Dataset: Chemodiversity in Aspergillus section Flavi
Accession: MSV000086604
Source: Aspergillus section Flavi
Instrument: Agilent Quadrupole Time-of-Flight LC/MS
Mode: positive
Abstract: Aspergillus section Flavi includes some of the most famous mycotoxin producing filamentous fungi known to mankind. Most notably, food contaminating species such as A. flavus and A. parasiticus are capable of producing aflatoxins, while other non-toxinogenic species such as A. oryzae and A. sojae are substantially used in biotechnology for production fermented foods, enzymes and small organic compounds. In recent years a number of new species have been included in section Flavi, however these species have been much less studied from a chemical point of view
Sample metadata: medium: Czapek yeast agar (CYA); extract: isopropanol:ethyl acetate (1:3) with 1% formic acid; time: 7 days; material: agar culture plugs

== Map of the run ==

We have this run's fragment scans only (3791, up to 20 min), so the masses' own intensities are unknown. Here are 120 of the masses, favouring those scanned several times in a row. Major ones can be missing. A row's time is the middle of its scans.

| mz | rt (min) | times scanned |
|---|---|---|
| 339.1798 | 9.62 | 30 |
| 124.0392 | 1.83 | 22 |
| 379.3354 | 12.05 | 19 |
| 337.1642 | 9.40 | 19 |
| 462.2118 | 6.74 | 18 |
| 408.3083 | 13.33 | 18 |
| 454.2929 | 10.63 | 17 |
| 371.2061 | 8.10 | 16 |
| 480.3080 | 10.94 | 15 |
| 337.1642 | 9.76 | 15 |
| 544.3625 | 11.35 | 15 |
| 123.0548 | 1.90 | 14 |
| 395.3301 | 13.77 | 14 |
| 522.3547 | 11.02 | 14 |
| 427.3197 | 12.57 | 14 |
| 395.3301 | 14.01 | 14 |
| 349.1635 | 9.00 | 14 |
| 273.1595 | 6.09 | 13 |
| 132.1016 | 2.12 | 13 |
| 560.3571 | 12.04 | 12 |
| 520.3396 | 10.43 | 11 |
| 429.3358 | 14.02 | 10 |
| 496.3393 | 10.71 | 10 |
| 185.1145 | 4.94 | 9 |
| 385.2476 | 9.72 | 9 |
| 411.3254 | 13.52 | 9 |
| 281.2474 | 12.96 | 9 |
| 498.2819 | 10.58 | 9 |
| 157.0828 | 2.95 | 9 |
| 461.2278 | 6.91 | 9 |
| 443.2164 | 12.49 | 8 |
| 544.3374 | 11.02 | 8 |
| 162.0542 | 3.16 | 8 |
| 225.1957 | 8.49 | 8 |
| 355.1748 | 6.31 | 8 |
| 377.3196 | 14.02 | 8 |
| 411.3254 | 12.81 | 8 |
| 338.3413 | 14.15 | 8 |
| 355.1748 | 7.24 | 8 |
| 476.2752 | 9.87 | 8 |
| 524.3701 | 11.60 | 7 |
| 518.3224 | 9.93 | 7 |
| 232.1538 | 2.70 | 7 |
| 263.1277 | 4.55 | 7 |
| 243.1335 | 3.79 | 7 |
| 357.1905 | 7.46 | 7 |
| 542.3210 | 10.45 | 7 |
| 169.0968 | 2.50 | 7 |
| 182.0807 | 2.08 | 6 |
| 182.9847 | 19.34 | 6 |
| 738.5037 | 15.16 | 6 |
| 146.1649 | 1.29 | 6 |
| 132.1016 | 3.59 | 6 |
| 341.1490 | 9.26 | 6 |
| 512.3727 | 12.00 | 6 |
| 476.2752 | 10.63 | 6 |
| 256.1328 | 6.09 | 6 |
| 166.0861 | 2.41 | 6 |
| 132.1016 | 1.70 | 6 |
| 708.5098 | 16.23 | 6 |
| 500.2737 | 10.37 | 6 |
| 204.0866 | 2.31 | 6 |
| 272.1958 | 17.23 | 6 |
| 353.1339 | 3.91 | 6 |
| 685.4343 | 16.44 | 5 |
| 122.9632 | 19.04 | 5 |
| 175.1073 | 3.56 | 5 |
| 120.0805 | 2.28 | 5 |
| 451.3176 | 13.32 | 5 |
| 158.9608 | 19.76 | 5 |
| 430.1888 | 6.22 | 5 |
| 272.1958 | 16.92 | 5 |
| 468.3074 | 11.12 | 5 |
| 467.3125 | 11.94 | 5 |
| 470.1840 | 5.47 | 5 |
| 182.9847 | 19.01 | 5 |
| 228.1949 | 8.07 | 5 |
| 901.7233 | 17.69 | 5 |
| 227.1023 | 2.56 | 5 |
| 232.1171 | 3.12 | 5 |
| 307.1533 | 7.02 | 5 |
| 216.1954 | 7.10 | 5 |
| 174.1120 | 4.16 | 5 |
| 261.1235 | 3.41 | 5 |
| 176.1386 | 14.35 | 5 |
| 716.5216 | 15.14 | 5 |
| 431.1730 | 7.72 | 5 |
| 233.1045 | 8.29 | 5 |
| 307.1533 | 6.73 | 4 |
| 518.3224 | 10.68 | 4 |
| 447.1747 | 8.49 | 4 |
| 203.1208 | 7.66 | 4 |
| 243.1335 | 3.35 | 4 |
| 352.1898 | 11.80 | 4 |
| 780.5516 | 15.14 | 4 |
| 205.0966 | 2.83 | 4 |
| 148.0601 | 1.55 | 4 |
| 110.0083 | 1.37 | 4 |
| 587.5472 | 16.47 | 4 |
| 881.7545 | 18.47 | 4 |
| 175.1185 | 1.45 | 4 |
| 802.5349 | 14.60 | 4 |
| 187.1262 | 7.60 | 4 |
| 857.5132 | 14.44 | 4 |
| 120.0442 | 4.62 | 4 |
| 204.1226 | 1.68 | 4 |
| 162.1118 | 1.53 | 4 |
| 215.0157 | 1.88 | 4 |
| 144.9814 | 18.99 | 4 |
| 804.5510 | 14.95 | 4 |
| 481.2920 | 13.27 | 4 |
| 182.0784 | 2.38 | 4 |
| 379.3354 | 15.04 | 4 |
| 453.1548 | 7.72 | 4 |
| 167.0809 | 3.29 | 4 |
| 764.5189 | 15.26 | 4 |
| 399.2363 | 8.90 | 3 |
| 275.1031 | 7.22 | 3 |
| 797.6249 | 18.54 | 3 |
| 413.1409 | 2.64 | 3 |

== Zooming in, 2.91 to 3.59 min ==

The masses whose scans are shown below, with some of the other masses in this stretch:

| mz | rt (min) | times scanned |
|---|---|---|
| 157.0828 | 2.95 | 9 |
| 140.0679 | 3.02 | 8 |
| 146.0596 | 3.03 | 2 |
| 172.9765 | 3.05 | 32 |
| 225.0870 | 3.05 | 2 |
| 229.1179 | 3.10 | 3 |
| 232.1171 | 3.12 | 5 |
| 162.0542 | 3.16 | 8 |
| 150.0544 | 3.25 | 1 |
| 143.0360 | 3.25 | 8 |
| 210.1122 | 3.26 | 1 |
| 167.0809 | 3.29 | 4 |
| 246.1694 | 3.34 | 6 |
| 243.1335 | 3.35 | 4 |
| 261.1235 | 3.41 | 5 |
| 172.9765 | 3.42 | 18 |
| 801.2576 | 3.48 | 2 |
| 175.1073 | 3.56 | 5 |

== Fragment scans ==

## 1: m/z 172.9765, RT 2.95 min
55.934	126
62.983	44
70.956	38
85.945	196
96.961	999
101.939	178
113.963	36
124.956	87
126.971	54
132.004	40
Likely inorganic or metal-containing ion. (p = 0.80)

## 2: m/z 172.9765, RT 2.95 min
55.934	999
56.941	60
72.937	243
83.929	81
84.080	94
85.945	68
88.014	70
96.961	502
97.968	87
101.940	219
Likely inorganic or metal-containing ion. (p = 0.80)

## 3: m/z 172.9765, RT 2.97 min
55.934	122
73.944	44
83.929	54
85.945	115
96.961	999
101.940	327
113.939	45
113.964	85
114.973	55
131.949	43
Likely inorganic or metal-containing ion. (p = 0.80)

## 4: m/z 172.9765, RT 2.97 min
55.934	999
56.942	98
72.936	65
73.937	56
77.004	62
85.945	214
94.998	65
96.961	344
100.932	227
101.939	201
Likely inorganic or metal-containing ion. (p = 0.80)

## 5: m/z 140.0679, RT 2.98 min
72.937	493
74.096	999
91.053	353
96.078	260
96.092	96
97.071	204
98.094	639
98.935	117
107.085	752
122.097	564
Best ion formula, uncertain: C5H11NNaO2+. This scan alone may not settle the call. Some main peaks are unassigned, so the spectrum may be mixed.

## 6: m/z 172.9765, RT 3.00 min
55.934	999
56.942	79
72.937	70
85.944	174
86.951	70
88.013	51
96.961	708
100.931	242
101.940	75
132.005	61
Likely inorganic or metal-containing ion. (p = 0.80)

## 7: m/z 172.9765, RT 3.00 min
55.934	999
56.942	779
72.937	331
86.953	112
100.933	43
Likely inorganic or metal-containing ion. (p = 0.80)

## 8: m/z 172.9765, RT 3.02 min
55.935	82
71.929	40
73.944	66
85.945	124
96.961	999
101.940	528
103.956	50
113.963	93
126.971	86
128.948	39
Likely inorganic or metal-containing ion. (p = 0.80)

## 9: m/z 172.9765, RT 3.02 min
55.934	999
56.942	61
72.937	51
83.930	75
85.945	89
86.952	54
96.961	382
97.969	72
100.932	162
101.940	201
Likely inorganic or metal-containing ion. (p = 0.80)

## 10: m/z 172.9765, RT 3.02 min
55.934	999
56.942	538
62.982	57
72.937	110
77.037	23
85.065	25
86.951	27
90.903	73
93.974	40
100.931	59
Likely inorganic or metal-containing ion. (p = 0.80)

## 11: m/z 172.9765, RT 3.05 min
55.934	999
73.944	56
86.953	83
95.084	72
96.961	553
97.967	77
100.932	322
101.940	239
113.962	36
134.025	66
Likely inorganic or metal-containing ion. (p = 0.80)

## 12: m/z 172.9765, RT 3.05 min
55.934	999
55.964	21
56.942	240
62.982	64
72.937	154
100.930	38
Likely inorganic or metal-containing ion. (p = 0.80)

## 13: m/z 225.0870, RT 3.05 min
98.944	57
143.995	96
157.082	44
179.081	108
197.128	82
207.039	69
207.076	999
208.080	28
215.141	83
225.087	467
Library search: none. Candidate ion formulas, none certain: C10H13N2O4+, score 0.88. If right, neutral C10H12N2O4, [M+H]+. Neutral losses: H2O to 207.076, CH2O2 to 179.081.

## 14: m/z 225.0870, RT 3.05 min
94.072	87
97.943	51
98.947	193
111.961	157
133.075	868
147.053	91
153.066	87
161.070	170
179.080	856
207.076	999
Best ion formula, uncertain: C10H13N2O4+. The call may need more than this one scan. (p = 0.71).
Possible structures for C10H12N2O4 [M+H]+ (probability): 18% 3-[5-(2-carboxyethyl)pyrazin-2-yl]propanoic acid, O=C(O)CCc1cnc(CCC(=O)O)cn1; 82% not listed

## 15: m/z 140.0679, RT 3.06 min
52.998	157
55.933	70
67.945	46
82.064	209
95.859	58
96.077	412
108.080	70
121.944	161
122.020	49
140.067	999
Best ion formula, uncertain: C5H11NNaO2+. This scan alone may not settle the call.

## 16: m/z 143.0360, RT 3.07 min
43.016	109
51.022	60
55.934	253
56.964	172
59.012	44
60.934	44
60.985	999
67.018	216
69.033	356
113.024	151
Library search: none. No formula scored well. By mass alone: 113.024 C5H5O3+, 67.018 C4H3O+, 51.022 C4H3+.

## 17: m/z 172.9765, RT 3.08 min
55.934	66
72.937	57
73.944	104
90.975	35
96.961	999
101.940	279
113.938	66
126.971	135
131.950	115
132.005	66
Likely inorganic or metal-containing ion. (p = 0.80)

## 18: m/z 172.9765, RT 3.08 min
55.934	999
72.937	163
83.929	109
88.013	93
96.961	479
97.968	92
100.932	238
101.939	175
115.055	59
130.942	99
Likely inorganic or metal-containing ion. (p = 0.80)

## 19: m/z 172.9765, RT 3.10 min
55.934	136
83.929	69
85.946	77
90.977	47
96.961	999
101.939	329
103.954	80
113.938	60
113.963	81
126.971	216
Likely inorganic or metal-containing ion. (p = 0.80)

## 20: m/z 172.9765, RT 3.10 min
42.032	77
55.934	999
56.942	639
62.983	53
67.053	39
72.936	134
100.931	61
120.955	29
Likely inorganic or metal-containing ion. (p = 0.80)

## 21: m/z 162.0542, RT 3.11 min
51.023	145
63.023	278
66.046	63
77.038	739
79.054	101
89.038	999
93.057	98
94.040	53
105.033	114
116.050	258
Likely formula C9H7NO2 ([M+H]+, ion C9H8NO2+). (p = 0.96). Class: Quinolines and derivatives.
Possible structures for C9H7NO2 [M+H]+ (probability): 20% 3,4-dihydroxyquinoline, Oc1cnc2ccccc2c1O; 8% 3-hydroxy-1H-quinolin-2-one, O=c1[nH]c2ccccc2cc1O; 5% Jineol, Oc1cnc2c(O)cccc2c1; 67% not listed

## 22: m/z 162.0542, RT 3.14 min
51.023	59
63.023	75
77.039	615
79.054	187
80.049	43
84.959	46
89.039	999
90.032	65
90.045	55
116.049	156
Likely formula C9H7NO2 ([M+H]+, ion C9H8NO2+). (p = 0.97). Class: Quinolines and derivatives.
Possible structures for C9H7NO2 [M+H]+ (probability): 20% 3,4-dihydroxyquinoline, Oc1cnc2ccccc2c1O; 8% 3-hydroxy-1H-quinolin-2-one, O=c1[nH]c2ccccc2cc1O; 5% Jineol, Oc1cnc2c(O)cccc2c1; 67% not listed

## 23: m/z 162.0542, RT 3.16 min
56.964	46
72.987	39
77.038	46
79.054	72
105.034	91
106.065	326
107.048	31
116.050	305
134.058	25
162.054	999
Likely formula C9H7NO2 ([M+H]+, ion C9H8NO2+). (p = 0.91)

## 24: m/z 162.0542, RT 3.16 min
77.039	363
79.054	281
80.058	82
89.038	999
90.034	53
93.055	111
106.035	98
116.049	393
Likely formula C9H7NO2 ([M+H]+, ion C9H8NO2+). (p = 0.96).
Possible structures for C9H7NO2 [M+H]+ (probability): 20% 3,4-dihydroxyquinoline, Oc1cnc2ccccc2c1O; 8% 3-hydroxy-1H-quinolin-2-one, O=c1[nH]c2ccccc2cc1O; 5% Jineol, Oc1cnc2c(O)cccc2c1; 67% not listed

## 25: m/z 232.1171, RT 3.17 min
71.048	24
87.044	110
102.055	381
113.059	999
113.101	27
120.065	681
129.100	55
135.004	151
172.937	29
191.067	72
Likely formula C10H17NO5 ([M+H]+, ion C10H18NO5+). (p = 0.92).
Possible structures for C10H17NO5 [M+H]+ (probability): 21% CC(=CC(=O)N(O)CCCC(=O)O)CCO (in silico); 79% not listed

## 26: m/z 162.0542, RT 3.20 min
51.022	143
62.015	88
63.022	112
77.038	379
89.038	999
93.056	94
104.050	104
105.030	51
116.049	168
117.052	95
Likely formula C9H7NO2 ([M+H]+, ion C9H8NO2+). (p = 0.97). Class: Quinolines and derivatives.
Possible structures for C9H7NO2 [M+H]+ (probability): 20% 3,4-dihydroxyquinoline, Oc1cnc2ccccc2c1O; 8% 3-hydroxy-1H-quinolin-2-one, O=c1[nH]c2ccccc2cc1O; 5% Jineol, Oc1cnc2c(O)cccc2c1; 67% not listed

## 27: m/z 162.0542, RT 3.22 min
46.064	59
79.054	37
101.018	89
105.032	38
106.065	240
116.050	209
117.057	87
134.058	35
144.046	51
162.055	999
Likely formula C9H7NO2 ([M+H]+, ion C9H8NO2+). (p = 0.90).
Possible structures for C9H7NO2 [M+H]+ (probability): 9% Quinoline-4,8-diol, Oc1ccnc2c(O)cccc12; 4% 1,4-dihydroquinoline-2,3-dione, O=C1Cc2ccccc2NC1=O; 3% 2-(2-isocyanoethenyl)benzene-1,4-diol, [C-]#[N+]C=Cc1cc(O)ccc1O; 84% not listed

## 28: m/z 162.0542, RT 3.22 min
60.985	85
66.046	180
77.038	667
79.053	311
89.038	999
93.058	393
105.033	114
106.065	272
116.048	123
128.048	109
The ion is C9H8NO2+. (p = 1.00)

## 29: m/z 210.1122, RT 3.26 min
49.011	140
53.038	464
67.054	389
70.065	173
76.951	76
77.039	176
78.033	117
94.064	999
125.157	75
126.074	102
The ion is C11H16NO3+. (p = 0.97).
Possible structures for C11H15NO3 [M+H]+ (probability): 13% Cc1ncc(CO)c2c1OC(C)(C)OC2; 6% ethyl 5-acetyl-2,4-dimethyl-1H-pyrrole-3-carboxylate, CCOC(=O)c1c(C)[nH]c(C(C)=O)c1C; 81% not listed

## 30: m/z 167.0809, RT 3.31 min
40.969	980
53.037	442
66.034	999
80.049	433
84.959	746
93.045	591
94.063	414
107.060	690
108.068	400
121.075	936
The ion is C8H11N2O2+. (p = 0.99)

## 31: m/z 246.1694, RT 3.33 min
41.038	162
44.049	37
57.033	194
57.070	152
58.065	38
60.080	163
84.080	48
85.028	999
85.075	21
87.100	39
The ion is C12H24NO4+. (p = 1.00) Class: Fatty Acyls.

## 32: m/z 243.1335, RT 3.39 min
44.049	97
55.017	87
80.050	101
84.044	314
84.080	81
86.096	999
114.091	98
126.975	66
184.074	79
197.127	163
Likely formula C11H18N2O4 ([M+H]+, ion C11H19N2O4+). (p = 0.93). Class: Carboxylic acids and derivatives.
Possible structures for C11H18N2O4 [M+H]+ (probability): 18% CC(C)CC1NC(=O)C(CCC(=O)O)NC1=O; 82% not listed

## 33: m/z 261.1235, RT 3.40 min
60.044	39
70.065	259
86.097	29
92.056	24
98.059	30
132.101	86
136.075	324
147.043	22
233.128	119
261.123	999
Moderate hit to cyclo(tyrosyl-prolyl), O=C1C(Cc2ccc(O)cc2)N=C(O)C2CCCN12; C14H16N2O3 as [M+H]+. The formula is firmer than the structure.

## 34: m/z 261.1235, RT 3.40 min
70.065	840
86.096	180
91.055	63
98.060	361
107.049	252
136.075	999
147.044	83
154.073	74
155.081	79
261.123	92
Level 2: cyclo(tyrosyl-prolyl) | C14H16N2O3 | [M+H]+ | O=C1C(Cc2ccc(O)cc2)N=C(O)C2CCCN12

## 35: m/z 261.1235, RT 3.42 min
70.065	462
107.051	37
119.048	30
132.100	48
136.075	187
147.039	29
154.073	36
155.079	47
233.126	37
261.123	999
[M+H]+, C14H16N2O3, O=C1C(Cc2ccc(O)cc2)N=C(O)C2CCCN12, cyclo(tyrosyl-prolyl) [level 2]

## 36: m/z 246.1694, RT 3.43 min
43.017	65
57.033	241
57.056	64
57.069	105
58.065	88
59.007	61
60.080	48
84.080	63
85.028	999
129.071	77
The ion is C12H24NO4+. (p = 1.00)

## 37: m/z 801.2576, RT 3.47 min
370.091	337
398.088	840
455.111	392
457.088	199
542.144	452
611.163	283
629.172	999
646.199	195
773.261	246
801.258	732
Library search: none. No formula scored well. Neutral losses: CO to 773.261.

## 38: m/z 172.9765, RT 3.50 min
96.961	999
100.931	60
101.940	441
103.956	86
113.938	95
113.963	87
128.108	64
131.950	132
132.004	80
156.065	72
Likely inorganic or metal-containing ion. (p = 0.80)

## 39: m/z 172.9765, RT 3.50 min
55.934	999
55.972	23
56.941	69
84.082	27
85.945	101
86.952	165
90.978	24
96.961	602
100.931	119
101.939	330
Likely inorganic or metal-containing ion. (p = 0.80)

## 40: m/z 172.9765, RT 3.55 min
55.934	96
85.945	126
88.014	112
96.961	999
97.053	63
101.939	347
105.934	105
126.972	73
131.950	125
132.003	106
Likely inorganic or metal-containing ion. (p = 0.80)

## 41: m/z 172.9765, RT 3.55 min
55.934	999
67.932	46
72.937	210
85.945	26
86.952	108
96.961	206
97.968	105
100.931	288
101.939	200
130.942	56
Likely inorganic or metal-containing ion. (p = 0.80)

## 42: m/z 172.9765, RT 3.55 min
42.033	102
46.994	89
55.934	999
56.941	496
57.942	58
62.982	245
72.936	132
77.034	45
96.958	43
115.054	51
Likely inorganic or metal-containing ion. (p = 0.80)

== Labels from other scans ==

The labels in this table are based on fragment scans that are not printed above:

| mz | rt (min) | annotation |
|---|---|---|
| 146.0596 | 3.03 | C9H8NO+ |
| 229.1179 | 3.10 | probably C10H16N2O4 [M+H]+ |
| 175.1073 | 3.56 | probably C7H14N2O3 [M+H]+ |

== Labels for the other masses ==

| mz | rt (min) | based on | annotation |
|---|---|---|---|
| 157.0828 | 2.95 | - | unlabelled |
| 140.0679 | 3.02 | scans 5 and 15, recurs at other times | tentatively C5H11NNaO2+ (the spectrum may be mixed) (perhaps background, or a peak's tail) |
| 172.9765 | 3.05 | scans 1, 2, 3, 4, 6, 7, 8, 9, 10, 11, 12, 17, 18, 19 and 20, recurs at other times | probably an inorganic or metal-containing ion (perhaps background, or a peak's tail) |
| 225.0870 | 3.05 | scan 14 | tentatively C10H13N2O4+ |
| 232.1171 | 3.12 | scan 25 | probably C10H17NO5 [M+H]+ |
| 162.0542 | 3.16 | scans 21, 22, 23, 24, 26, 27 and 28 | probably C9H7NO2 [M+H]+ |
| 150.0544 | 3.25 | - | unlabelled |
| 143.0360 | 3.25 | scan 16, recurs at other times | unlabelled (perhaps background, or a peak's tail) |
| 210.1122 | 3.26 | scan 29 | C11H16NO3+ |
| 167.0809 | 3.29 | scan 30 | C8H11N2O2+ |
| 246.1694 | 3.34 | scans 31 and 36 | C12H24NO4+ |
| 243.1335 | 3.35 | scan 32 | probably C11H18N2O4 [M+H]+ |
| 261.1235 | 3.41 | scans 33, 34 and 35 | putatively cyclo(tyrosyl-prolyl), C14H16N2O3 [M+H]+ |
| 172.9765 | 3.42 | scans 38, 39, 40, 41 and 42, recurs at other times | probably an inorganic or metal-containing ion (perhaps background, or a peak's tail) |
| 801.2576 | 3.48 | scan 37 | unlabelled |